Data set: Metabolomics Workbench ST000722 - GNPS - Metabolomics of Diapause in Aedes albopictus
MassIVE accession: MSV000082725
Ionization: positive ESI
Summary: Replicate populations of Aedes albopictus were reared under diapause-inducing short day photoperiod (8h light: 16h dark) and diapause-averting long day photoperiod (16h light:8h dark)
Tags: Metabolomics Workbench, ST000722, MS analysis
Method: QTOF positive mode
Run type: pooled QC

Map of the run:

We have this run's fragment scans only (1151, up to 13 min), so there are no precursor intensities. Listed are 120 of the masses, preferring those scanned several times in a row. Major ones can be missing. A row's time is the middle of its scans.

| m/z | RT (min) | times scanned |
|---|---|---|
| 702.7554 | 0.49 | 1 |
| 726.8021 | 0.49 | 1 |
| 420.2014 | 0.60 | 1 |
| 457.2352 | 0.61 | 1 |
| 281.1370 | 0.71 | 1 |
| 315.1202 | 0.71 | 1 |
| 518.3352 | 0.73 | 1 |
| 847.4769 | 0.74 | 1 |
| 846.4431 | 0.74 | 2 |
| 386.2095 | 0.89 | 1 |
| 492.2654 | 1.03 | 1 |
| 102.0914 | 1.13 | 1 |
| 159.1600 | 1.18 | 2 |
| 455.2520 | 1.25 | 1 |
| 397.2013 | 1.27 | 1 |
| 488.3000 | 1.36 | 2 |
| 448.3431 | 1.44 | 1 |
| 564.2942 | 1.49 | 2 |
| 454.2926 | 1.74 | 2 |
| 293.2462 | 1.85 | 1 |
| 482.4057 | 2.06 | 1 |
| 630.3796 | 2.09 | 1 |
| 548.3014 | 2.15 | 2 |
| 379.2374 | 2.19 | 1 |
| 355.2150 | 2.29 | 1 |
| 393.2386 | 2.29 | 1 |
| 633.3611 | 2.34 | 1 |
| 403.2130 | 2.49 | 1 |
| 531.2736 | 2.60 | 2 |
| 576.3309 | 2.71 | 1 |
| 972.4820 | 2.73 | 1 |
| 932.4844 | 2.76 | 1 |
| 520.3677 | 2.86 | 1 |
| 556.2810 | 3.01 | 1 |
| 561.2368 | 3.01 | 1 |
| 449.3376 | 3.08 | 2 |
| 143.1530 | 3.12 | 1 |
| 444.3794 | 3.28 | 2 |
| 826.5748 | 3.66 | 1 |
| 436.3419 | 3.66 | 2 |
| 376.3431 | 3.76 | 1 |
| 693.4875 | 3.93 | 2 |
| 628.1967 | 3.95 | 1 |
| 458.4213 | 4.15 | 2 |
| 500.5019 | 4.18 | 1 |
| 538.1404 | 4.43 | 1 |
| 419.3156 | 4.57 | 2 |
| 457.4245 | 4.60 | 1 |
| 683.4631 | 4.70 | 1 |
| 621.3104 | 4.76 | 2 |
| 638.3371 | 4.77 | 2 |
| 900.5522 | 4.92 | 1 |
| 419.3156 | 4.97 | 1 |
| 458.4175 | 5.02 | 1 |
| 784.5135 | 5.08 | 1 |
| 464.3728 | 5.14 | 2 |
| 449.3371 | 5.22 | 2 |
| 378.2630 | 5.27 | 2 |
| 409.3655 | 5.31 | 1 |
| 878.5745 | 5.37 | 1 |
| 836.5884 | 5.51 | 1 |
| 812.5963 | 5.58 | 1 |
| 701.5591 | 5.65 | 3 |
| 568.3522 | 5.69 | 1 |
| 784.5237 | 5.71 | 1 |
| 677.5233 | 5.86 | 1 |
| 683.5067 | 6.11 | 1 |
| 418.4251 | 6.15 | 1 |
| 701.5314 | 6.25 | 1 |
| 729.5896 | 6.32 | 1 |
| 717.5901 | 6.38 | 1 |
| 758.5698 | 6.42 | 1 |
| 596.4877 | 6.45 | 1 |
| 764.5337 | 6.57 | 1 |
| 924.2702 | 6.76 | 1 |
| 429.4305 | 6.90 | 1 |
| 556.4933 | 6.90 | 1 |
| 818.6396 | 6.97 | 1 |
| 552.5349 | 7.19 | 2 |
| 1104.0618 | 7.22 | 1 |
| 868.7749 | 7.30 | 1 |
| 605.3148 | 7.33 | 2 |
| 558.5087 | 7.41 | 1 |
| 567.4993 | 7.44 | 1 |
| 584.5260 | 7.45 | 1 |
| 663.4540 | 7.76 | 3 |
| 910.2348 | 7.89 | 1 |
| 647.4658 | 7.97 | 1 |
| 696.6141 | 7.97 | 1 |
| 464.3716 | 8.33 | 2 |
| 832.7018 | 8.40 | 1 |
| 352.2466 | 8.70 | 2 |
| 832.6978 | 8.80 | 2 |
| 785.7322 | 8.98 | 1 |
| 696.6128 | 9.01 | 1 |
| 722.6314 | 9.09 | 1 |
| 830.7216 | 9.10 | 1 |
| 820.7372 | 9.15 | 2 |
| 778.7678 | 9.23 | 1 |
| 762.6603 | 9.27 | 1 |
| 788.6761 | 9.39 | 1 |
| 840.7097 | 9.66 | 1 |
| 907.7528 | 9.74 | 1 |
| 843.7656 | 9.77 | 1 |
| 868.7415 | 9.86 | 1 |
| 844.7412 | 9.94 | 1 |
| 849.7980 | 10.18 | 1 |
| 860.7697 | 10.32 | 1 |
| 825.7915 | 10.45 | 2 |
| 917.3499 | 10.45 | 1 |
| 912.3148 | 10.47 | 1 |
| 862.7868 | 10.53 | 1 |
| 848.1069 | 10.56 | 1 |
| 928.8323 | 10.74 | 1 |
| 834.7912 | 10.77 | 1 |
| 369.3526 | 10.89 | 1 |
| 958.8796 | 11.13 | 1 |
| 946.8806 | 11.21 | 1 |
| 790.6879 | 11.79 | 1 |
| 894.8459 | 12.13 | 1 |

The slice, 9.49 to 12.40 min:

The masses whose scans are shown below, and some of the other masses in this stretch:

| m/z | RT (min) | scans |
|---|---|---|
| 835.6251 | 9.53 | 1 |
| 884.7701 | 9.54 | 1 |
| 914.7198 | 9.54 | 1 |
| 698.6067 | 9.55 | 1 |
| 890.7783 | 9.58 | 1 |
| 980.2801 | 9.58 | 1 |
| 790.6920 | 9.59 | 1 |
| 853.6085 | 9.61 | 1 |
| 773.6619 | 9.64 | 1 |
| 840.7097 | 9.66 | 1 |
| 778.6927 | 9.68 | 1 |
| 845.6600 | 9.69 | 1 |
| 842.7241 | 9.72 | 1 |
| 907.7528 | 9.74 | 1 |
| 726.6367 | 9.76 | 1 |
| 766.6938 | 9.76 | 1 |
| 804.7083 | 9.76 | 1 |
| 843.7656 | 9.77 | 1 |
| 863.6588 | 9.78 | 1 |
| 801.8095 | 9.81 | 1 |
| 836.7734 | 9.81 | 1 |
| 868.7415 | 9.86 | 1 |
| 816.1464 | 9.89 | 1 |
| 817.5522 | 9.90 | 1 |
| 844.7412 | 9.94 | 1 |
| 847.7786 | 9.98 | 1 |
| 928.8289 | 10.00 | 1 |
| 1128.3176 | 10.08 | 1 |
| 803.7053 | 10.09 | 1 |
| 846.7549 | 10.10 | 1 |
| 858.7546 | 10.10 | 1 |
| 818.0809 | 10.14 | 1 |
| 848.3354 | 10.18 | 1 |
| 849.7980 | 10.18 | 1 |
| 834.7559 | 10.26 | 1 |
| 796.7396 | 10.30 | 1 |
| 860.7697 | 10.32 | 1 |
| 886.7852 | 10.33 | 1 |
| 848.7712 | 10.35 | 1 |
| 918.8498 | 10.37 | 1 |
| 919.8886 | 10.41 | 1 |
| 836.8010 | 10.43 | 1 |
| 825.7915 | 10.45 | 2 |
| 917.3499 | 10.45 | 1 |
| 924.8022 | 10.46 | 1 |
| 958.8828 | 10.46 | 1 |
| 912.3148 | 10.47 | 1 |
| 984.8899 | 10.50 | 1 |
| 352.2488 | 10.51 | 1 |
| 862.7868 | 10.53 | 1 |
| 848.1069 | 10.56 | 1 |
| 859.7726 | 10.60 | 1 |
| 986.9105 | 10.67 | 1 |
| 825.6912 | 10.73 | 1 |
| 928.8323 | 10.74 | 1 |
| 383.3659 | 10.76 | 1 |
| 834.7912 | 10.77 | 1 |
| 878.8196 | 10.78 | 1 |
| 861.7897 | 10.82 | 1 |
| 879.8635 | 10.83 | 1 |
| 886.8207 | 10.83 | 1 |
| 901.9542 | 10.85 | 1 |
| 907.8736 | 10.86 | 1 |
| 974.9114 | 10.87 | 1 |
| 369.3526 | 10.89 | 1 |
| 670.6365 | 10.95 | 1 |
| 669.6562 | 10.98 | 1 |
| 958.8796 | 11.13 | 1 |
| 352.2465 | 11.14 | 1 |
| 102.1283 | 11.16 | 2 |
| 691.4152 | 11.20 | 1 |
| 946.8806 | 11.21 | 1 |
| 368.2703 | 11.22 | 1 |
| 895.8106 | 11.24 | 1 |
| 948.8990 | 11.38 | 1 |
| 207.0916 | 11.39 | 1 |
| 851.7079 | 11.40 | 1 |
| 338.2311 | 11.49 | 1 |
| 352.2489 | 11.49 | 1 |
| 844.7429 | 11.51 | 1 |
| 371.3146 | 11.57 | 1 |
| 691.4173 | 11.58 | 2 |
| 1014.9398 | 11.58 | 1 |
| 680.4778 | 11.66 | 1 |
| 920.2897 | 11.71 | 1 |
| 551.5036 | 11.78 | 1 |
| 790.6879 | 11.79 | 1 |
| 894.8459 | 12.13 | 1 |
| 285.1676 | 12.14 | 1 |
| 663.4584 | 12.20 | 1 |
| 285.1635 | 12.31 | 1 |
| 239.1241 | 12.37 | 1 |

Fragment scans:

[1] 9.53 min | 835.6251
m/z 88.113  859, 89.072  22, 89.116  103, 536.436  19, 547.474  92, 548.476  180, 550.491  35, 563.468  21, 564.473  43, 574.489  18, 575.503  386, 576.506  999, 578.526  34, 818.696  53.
Best ion formula, uncertain: C51H88KO6+. This ion alone may not settle the call.
Peak formulas, by exact mass: 547.474 C35H63O4+; 575.503 C37H67O4+; 576.506 C39H69K+•

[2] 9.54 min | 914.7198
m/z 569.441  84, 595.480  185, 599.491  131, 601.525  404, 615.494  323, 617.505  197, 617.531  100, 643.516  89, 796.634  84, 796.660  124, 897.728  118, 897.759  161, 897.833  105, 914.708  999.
Best ion formula, uncertain: C59H96NO6+.
Peak formulas, by exact mass: 569.441 C36H59NO4+•; 595.480 C35H65NO6+•; 599.491 C38H65NO4+•; 615.494 C39H67O5+; 617.531 C43H69O2+; 643.516 C40H69NO5+•; 796.634 C57H82NO+; 796.660 C54H86NO3+

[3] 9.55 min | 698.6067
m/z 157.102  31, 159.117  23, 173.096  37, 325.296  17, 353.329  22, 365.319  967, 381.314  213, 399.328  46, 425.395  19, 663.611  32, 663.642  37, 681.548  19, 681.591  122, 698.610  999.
Ion C45H80NO4+, likely [M+NH4]+ of C45H76O4; structure open.
Peak formulas, by exact mass: 365.319 C27H41+; 381.314 C27H41O+; 399.328 C27H43O2+; 698.610 C45H80NO4+ (precursor)
Candidates for C45H76O4 [M+NH4]+, with the chance of each: CCCCCCCCC=CCCCCCCCC(=O)OC1CCC2(C)C3CCC4(C)C(C(C)CCCC(C)C)CCC4C34C=CC2(C1)OO4 (in silico), p=14%; CCCCCC=CCC=CCCCCCCCC(=O)OC1CCC2(C)C(=CC(OO)C3C2CCC2(C)C(C(C)CCCC(C)C)CCC32)C1, p=6%; not listed, p=80%

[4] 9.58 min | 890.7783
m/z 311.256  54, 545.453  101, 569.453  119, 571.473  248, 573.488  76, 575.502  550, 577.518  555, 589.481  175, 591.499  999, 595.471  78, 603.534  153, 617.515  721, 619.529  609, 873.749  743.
Best ion formula, uncertain: C55H104NO7+.
Peak formulas, by exact mass: 311.256 C19H35O3+; 545.453 C35H61O4+; 573.488 C37H65O4+; 575.502 C37H67O4+; 577.518 C37H69O4+; 589.481 C37H65O5+; 591.499 C37H67O5+; 603.534 C39H71O4+; 617.515 C39H69O5+; 619.529 C39H71O5+; 873.749 C55H101O7+ (NH3 lost)

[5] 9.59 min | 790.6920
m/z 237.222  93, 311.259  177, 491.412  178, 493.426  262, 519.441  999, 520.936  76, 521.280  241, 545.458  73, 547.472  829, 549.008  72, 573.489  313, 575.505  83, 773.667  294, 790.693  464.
Lipid: TG 46:3 (C49H88O6, [M+NH4]+).
Peak formulas, by exact mass: 237.222 C16H29O+; 311.259 C19H35O3+; 491.412 C31H55O4+; 493.426 C31H57O4+; 519.441 C33H59O4+; 545.458 C35H61O4+; 547.472 C35H63O4+; 573.489 C37H65O4+; 575.505 C37H67O4+; 773.667 C49H89O6+ (NH3 lost); 790.693 C49H92NO6+ (precursor)

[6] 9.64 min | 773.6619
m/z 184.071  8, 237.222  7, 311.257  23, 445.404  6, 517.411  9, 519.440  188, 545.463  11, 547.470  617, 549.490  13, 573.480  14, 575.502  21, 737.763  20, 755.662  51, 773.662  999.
Elutes with scan 5, and the two masses fit one molecule, C49H88O6, as [M+NH4]+ there and [M+H]+ here. That would make the ion C49H89O6+.
Peak formulas, by exact mass: 519.440 C33H59O4+; 547.470 C35H63O4+; 773.662 C49H89O6+ (precursor)

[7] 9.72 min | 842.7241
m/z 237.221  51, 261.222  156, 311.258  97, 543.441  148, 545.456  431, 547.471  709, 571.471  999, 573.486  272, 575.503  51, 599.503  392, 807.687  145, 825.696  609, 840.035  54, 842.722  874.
triacylglycerol; TG 50:5; C53H92O6; [M+NH4]+.
Peak formulas, by exact mass: 237.221 C16H29O+; 261.222 C18H29O+; 311.258 C19H35O3+; 543.441 C35H59O4+; 545.456 C35H61O4+; 547.471 C35H63O4+; 571.471 C37H63O4+; 573.486 C37H65O4+; 575.503 C37H67O4+; 599.503 C39H67O4+; 807.687 C53H91O5+ (H2O + NH3 lost); 825.696 C53H93O6+ (NH3 lost); 842.722 C53H96NO6+ (precursor)

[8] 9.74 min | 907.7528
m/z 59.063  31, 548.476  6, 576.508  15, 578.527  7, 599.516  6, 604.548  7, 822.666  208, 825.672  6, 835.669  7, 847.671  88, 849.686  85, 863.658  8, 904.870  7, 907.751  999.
Best ion formula, uncertain: C57H99N2O6+. This ion alone may not settle the call.

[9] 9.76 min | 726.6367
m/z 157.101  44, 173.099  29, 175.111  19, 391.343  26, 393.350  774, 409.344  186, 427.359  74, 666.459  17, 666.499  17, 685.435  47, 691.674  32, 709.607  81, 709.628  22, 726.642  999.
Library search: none. No confident formula. Mass differences fit NH3 to 709.607. Fragments with one fitting formula: 157.101 C12H13+.

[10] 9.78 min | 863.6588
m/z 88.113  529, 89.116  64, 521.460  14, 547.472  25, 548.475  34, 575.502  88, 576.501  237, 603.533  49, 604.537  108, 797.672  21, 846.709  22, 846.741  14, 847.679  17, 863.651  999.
Appears at about the same time as scan 7, and the two masses fit one molecule, C53H92O6, as [M+NH4]+ there and [M+K]+ here. That would make the ion C53H92KO6+.

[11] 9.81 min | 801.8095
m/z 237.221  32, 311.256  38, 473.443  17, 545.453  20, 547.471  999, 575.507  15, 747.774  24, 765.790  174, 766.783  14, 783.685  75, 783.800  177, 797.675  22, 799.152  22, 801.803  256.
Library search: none. No confident formula. Mass differences fit H2O to 783.800, 2 H2O to 765.790.

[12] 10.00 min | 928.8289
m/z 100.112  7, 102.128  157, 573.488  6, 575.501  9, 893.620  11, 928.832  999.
Best ion formula, uncertain: C59H110NO6+.
Peak formulas, by exact mass: 575.501 C37H67O4+; 928.832 C59H110NO6+ (precursor)

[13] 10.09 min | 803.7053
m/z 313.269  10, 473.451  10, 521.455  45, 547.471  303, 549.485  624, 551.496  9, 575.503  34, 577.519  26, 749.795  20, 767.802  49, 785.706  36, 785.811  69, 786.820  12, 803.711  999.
Best ion formula, uncertain: C51H95O6+.
Peak formulas, by exact mass: 521.455 C33H61O4+; 547.471 C35H63O4+; 549.485 C35H65O4+; 575.503 C37H67O4+; 577.519 C37H69O4+; 785.706 C51H93O5+ (H2O lost); 803.711 C51H95O6+ (precursor)

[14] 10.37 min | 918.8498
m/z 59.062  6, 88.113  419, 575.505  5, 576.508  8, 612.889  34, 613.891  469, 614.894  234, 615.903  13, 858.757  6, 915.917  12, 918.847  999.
Best ion formula, uncertain: C58H112NO6+. A better scan would help confirm this.

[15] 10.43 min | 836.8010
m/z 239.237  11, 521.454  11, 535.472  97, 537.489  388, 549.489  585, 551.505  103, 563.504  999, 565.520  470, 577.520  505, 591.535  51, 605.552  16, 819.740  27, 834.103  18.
Best ion formula, uncertain: C53H106NO5+. Much of the strong signal is not assigned to this ion.

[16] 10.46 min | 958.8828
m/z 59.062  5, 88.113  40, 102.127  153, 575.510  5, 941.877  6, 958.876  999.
Best ion formula, uncertain: C61H116NO6+.

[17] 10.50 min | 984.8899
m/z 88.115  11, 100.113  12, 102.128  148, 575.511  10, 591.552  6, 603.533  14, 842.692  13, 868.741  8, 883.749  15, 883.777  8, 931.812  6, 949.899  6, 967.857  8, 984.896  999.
Best ion formula, uncertain: C63H118NO6+.
Peak formulas, by exact mass: 603.533 C39H71O4+; 883.777 C57H103O6+; 984.896 C63H118NO6+ (precursor)

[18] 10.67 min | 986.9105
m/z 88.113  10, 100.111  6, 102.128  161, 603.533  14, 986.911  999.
Best ion formula, uncertain: C63H120NO6+.
Peak formulas, by exact mass: 603.533 C39H71O4+; 986.911 C63H120NO6+ (precursor)

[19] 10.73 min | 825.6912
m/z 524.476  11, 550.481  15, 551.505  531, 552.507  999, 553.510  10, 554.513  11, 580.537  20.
Best ion formula, uncertain: C53H93O6+.
Peak formulas, by exact mass: 551.505 C35H67O4+

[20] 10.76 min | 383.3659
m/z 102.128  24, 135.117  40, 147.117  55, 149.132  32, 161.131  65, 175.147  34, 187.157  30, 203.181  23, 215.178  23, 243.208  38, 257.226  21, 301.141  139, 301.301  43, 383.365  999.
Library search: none. No confident formula. Fragments with one fitting formula: 149.132 C11H17+, 147.117 C11H15+, 135.117 C10H15+, 102.128 C6H16N+.

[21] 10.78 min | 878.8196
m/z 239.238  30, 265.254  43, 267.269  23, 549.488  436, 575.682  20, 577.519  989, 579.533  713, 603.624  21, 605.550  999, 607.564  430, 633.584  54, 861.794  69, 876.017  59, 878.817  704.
Level 3: TG 52:1 | C55H104O6 | [M+NH4]+.
Peak formulas, by exact mass: 265.254 C18H33O+; 549.488 C35H65O4+; 577.519 C37H69O4+; 579.533 C37H71O4+; 605.550 C39H73O4+; 607.564 C39H75O4+; 633.584 C41H77O4+; 861.794 C55H105O6+ (NH3 lost); 878.817 C55H108NO6+ (precursor)

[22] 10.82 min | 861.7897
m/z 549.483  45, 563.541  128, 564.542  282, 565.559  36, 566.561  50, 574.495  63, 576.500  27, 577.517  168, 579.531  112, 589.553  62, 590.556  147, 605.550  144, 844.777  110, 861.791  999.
Elutes with scan 21, and the two masses fit one molecule, C55H104O6, as [M+NH4]+ there and [M+H]+ here. That would make the ion C55H105O6+.
Peak formulas, by exact mass: 563.541 C37H71O3+; 565.559 C37H73O3+; 574.495 C37H66O4+•; 577.517 C37H69O4+; 579.531 C37H71O4+; 589.553 C39H73O3+; 605.550 C39H73O4+; 861.791 C55H105O6+ (precursor)

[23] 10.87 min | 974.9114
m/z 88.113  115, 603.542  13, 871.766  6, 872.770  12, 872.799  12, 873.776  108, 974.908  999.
Best ion formula, uncertain: C62H120NO6+.

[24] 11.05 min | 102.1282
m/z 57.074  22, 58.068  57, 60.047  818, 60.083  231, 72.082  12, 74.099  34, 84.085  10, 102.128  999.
Best ion formula, uncertain: C6H16N+. May be an in-source fragment.

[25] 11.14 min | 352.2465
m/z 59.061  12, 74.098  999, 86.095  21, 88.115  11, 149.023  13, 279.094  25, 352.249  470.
Ion formula C20H34NO4+; adduct and structure open. A better scan would help confirm this.

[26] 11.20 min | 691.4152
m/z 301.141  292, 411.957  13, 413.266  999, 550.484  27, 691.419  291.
Best ion formula, uncertain: C40H60NaO8+.
Peak formulas, by exact mass: 301.141 C16H22NaO4+; 691.419 C40H60NaO8+ (precursor)

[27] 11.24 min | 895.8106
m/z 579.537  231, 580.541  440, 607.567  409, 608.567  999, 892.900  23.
Ion formula C57H108NaO5+; adduct and structure open. Class: Glycerolipids. This ion alone may not settle the call.
Peak formulas, by exact mass: 579.537 C37H71O4+

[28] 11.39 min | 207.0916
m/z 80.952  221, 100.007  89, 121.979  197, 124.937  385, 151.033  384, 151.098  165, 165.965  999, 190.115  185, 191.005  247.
Reads as inorganic or metal-containing ion.

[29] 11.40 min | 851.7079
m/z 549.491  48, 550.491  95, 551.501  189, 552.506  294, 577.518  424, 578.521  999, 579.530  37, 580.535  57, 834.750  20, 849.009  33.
Best ion formula, uncertain: C53H96NaO6+.

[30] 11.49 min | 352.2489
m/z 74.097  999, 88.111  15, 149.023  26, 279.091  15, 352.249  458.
Ion formula C20H34NO4+; adduct and structure open. A better scan would help confirm this.
Peak formulas, by exact mass: 74.097 C4H12N+; 352.249 C20H34NO4+ (precursor)

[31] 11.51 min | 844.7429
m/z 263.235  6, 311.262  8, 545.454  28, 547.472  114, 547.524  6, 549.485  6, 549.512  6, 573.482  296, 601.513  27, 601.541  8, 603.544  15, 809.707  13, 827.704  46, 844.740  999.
[M+NH4]+ of TG 50:4, C53H94O6 (rule-based lipid annotation). Sum composition; the individual chains are not resolved.
Peak formulas, by exact mass: 545.454 C35H61O4+; 547.472 C35H63O4+; 844.740 C53H98NO6+ (precursor)

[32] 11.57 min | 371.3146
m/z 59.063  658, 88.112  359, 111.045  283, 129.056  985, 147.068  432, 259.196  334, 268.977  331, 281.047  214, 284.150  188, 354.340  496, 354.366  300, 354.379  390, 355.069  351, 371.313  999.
Best ion formula, uncertain: C22H43O4+. A better scan would help confirm this.

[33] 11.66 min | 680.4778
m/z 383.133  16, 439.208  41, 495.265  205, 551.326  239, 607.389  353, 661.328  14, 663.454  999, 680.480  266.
[M+NH4]+ of C42H63O4P, probably Tris(2,4-di-tert-butylphenyl)phosphate, CC(C)(C)c1ccc(OP(=O)(Oc2ccc(C(C)(C)C)cc2C(C)(C)C)Oc2ccc(C(C)(C)C)cc2C(C)(C)C)c(C(C)(C)C)c1.
Peak formulas, by exact mass: 495.265 C30H40O4P+; 551.326 C34H48O4P+; 607.389 C38H56O4P+ (C4H11N lost); 663.454 C42H64O4P+ (NH3 lost); 680.480 C42H67NO4P+ (precursor)
Candidates for C42H63O4P [M+NH4]+, with the chance of each: Tris(2,4-di-tert-butylphenyl)phosphate, CC(C)(C)c1ccc(OP(=O)(Oc2ccc(C(C)(C)C)cc2C(C)(C)C)Oc2ccc(C(C)(C)C)cc2C(C)(C)C)c(C(C)(C)C)c1, p=73%; tris(3,5-ditert-butylphenyl) phosphate, CC(C)(C)c1cc(OP(=O)(Oc2cc(C(C)(C)C)cc(C(C)(C)C)c2)Oc2cc(C(C)(C)C)cc(C(C)(C)C)c2)cc(C(C)(C)C)c1, p=4%; not listed, p=23%

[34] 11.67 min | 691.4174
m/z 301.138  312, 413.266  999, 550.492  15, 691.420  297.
Best ion formula, uncertain: C40H60NaO8+.

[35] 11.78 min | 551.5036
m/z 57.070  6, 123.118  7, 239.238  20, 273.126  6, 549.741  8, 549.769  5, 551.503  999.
Best ion formula, uncertain: C35H67O4+.
Peak formulas, by exact mass: 57.070 C4H9+; 123.118 C9H15+; 239.238 C16H31O+; 551.503 C35H67O4+ (precursor)

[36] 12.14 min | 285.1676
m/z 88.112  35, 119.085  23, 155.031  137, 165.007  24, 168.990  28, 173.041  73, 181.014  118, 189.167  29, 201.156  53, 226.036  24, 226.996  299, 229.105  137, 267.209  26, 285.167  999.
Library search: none. No confident formula. Mass differences fit C4H8 to 229.105. Fragments with one fitting formula: 119.085 C9H11+, 88.112 C5H14N+.

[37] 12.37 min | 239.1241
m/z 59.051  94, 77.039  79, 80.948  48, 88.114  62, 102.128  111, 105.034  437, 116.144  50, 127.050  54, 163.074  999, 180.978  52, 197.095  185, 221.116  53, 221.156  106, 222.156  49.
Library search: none. No confident formula.

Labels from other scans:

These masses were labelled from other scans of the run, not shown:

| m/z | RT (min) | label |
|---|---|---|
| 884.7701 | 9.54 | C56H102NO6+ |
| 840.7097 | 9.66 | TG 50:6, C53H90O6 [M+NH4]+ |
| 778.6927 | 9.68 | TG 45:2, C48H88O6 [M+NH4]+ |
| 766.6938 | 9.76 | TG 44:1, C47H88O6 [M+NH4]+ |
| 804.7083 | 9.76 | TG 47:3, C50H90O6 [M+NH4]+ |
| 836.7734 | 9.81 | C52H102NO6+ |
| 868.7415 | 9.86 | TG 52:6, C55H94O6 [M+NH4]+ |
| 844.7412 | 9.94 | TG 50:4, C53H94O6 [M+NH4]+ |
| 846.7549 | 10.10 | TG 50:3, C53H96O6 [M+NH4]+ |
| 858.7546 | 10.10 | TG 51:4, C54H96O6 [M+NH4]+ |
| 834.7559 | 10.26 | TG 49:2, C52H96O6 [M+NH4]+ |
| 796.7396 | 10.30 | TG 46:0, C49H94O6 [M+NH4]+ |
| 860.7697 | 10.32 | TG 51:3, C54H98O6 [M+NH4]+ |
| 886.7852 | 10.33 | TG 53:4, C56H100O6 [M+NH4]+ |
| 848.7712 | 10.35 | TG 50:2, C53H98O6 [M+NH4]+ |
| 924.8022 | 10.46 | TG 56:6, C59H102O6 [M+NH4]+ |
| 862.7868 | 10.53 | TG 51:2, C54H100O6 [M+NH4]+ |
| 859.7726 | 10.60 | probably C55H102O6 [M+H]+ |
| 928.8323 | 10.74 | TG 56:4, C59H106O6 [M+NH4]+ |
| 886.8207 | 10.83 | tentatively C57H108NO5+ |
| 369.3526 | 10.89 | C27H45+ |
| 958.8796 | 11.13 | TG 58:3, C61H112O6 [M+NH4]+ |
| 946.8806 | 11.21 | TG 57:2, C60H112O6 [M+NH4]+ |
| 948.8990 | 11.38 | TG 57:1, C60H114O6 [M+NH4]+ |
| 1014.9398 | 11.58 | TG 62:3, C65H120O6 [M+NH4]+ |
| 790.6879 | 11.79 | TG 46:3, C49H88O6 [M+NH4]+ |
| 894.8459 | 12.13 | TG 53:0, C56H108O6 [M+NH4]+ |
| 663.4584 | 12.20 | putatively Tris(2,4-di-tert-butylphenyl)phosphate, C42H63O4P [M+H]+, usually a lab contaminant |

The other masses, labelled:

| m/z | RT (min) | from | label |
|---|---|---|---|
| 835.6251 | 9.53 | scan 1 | tentatively C51H88KO6+ |
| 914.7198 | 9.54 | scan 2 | tentatively C59H96NO6+ |
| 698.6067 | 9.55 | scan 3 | probably C45H76O4 [M+NH4]+ |
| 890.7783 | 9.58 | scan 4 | tentatively C55H104NO7+ |
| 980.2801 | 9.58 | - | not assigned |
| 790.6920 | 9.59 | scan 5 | TG 46:3, C49H88O6 [M+NH4]+ |
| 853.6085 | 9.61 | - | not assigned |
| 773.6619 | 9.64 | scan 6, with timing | probably [M+H]+ of the molecule that gives 790.6920 (TG 46:3) |
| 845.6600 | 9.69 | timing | probably [M+Na]+ of the molecule that gives 840.7097 (TG 50:6) |
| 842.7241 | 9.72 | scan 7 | TG 50:5, C53H92O6 [M+NH4]+ |
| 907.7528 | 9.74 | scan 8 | tentatively C57H99N2O6+ |
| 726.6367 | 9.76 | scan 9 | not assigned |
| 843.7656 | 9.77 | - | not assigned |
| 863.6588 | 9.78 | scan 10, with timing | probably [M+K]+ of the molecule that gives 842.7241 (TG 50:5) |
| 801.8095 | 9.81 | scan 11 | not assigned |
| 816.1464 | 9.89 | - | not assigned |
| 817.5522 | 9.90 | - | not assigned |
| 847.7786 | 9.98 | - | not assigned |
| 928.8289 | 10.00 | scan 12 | tentatively C59H110NO6+ |
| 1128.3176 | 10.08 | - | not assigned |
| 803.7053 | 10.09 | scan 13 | tentatively C51H95O6+ |
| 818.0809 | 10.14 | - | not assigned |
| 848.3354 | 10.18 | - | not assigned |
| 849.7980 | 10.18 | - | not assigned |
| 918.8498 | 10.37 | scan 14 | tentatively C58H112NO6+ |
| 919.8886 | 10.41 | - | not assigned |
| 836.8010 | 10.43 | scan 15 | tentatively C53H106NO5+ (the spectrum may be mixed) |
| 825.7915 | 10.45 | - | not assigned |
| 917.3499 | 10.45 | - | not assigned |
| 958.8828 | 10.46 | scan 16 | tentatively C61H116NO6+ |
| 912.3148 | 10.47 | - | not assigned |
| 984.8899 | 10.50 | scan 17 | tentatively C63H118NO6+ |
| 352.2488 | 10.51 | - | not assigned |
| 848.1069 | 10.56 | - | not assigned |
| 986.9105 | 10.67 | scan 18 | tentatively C63H120NO6+ |
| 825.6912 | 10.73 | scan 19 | tentatively C53H93O6+ |
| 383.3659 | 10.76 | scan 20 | not assigned |
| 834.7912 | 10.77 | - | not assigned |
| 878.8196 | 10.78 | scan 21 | TG 52:1, C55H104O6 [M+NH4]+ |
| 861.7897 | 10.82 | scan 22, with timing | probably [M+H]+ of the molecule that gives 878.8196 (TG 52:1) |
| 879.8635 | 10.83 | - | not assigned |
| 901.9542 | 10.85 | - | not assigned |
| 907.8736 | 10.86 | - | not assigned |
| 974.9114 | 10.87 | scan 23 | tentatively C62H120NO6+ |
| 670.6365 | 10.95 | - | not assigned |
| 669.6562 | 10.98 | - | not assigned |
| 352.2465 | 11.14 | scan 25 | probably C20H34NO4+ |
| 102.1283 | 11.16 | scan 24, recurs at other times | tentatively C6H16N+ (perhaps background, or a peak's tail) |
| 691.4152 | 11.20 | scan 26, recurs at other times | tentatively C40H60NaO8+ (perhaps background, or a peak's tail) |
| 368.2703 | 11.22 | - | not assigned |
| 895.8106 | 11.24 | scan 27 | probably C57H108NaO5+ |
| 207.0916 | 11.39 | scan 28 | probably an inorganic or metal-containing ion |
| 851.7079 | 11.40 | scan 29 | tentatively C53H96NaO6+ |
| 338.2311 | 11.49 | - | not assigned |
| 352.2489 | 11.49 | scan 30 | probably C20H34NO4+ |
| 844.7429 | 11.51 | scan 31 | TG 50:4, C53H94O6 [M+NH4]+ |
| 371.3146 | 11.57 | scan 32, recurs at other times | tentatively C22H43O4+ (perhaps background, or a peak's tail) |
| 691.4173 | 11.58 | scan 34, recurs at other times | tentatively C40H60NaO8+ (perhaps background, or a peak's tail) |
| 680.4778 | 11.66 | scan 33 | likely Tris(2,4-di-tert-butylphenyl)phosphate, C42H63O4P [M+NH4]+, usually a lab contaminant |
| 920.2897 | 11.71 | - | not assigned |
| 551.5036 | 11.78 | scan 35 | tentatively C35H67O4+ |
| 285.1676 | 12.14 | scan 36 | not assigned |
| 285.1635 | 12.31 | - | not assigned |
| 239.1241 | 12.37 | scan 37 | not assigned |

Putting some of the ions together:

- At 9.59 min, 2 masses probably come from one molecule, TG 46:3 (C49H88O6): 790.6920 [M+NH4]+ and 773.6619 [M+H]+.
- At 9.66 min, 2 masses probably come from one molecule, TG 50:6 (C53H90O6): 840.7097 [M+NH4]+ and 845.6600 [M+Na]+.
- At 9.72 min, 2 masses probably come from one molecule, TG 50:5 (C53H92O6): 842.7241 [M+NH4]+ and 863.6588 [M+K]+.
- At 10.78 min, 2 masses probably come from one molecule, TG 52:1 (C55H104O6): 878.8196 [M+NH4]+ and 861.7897 [M+H]+.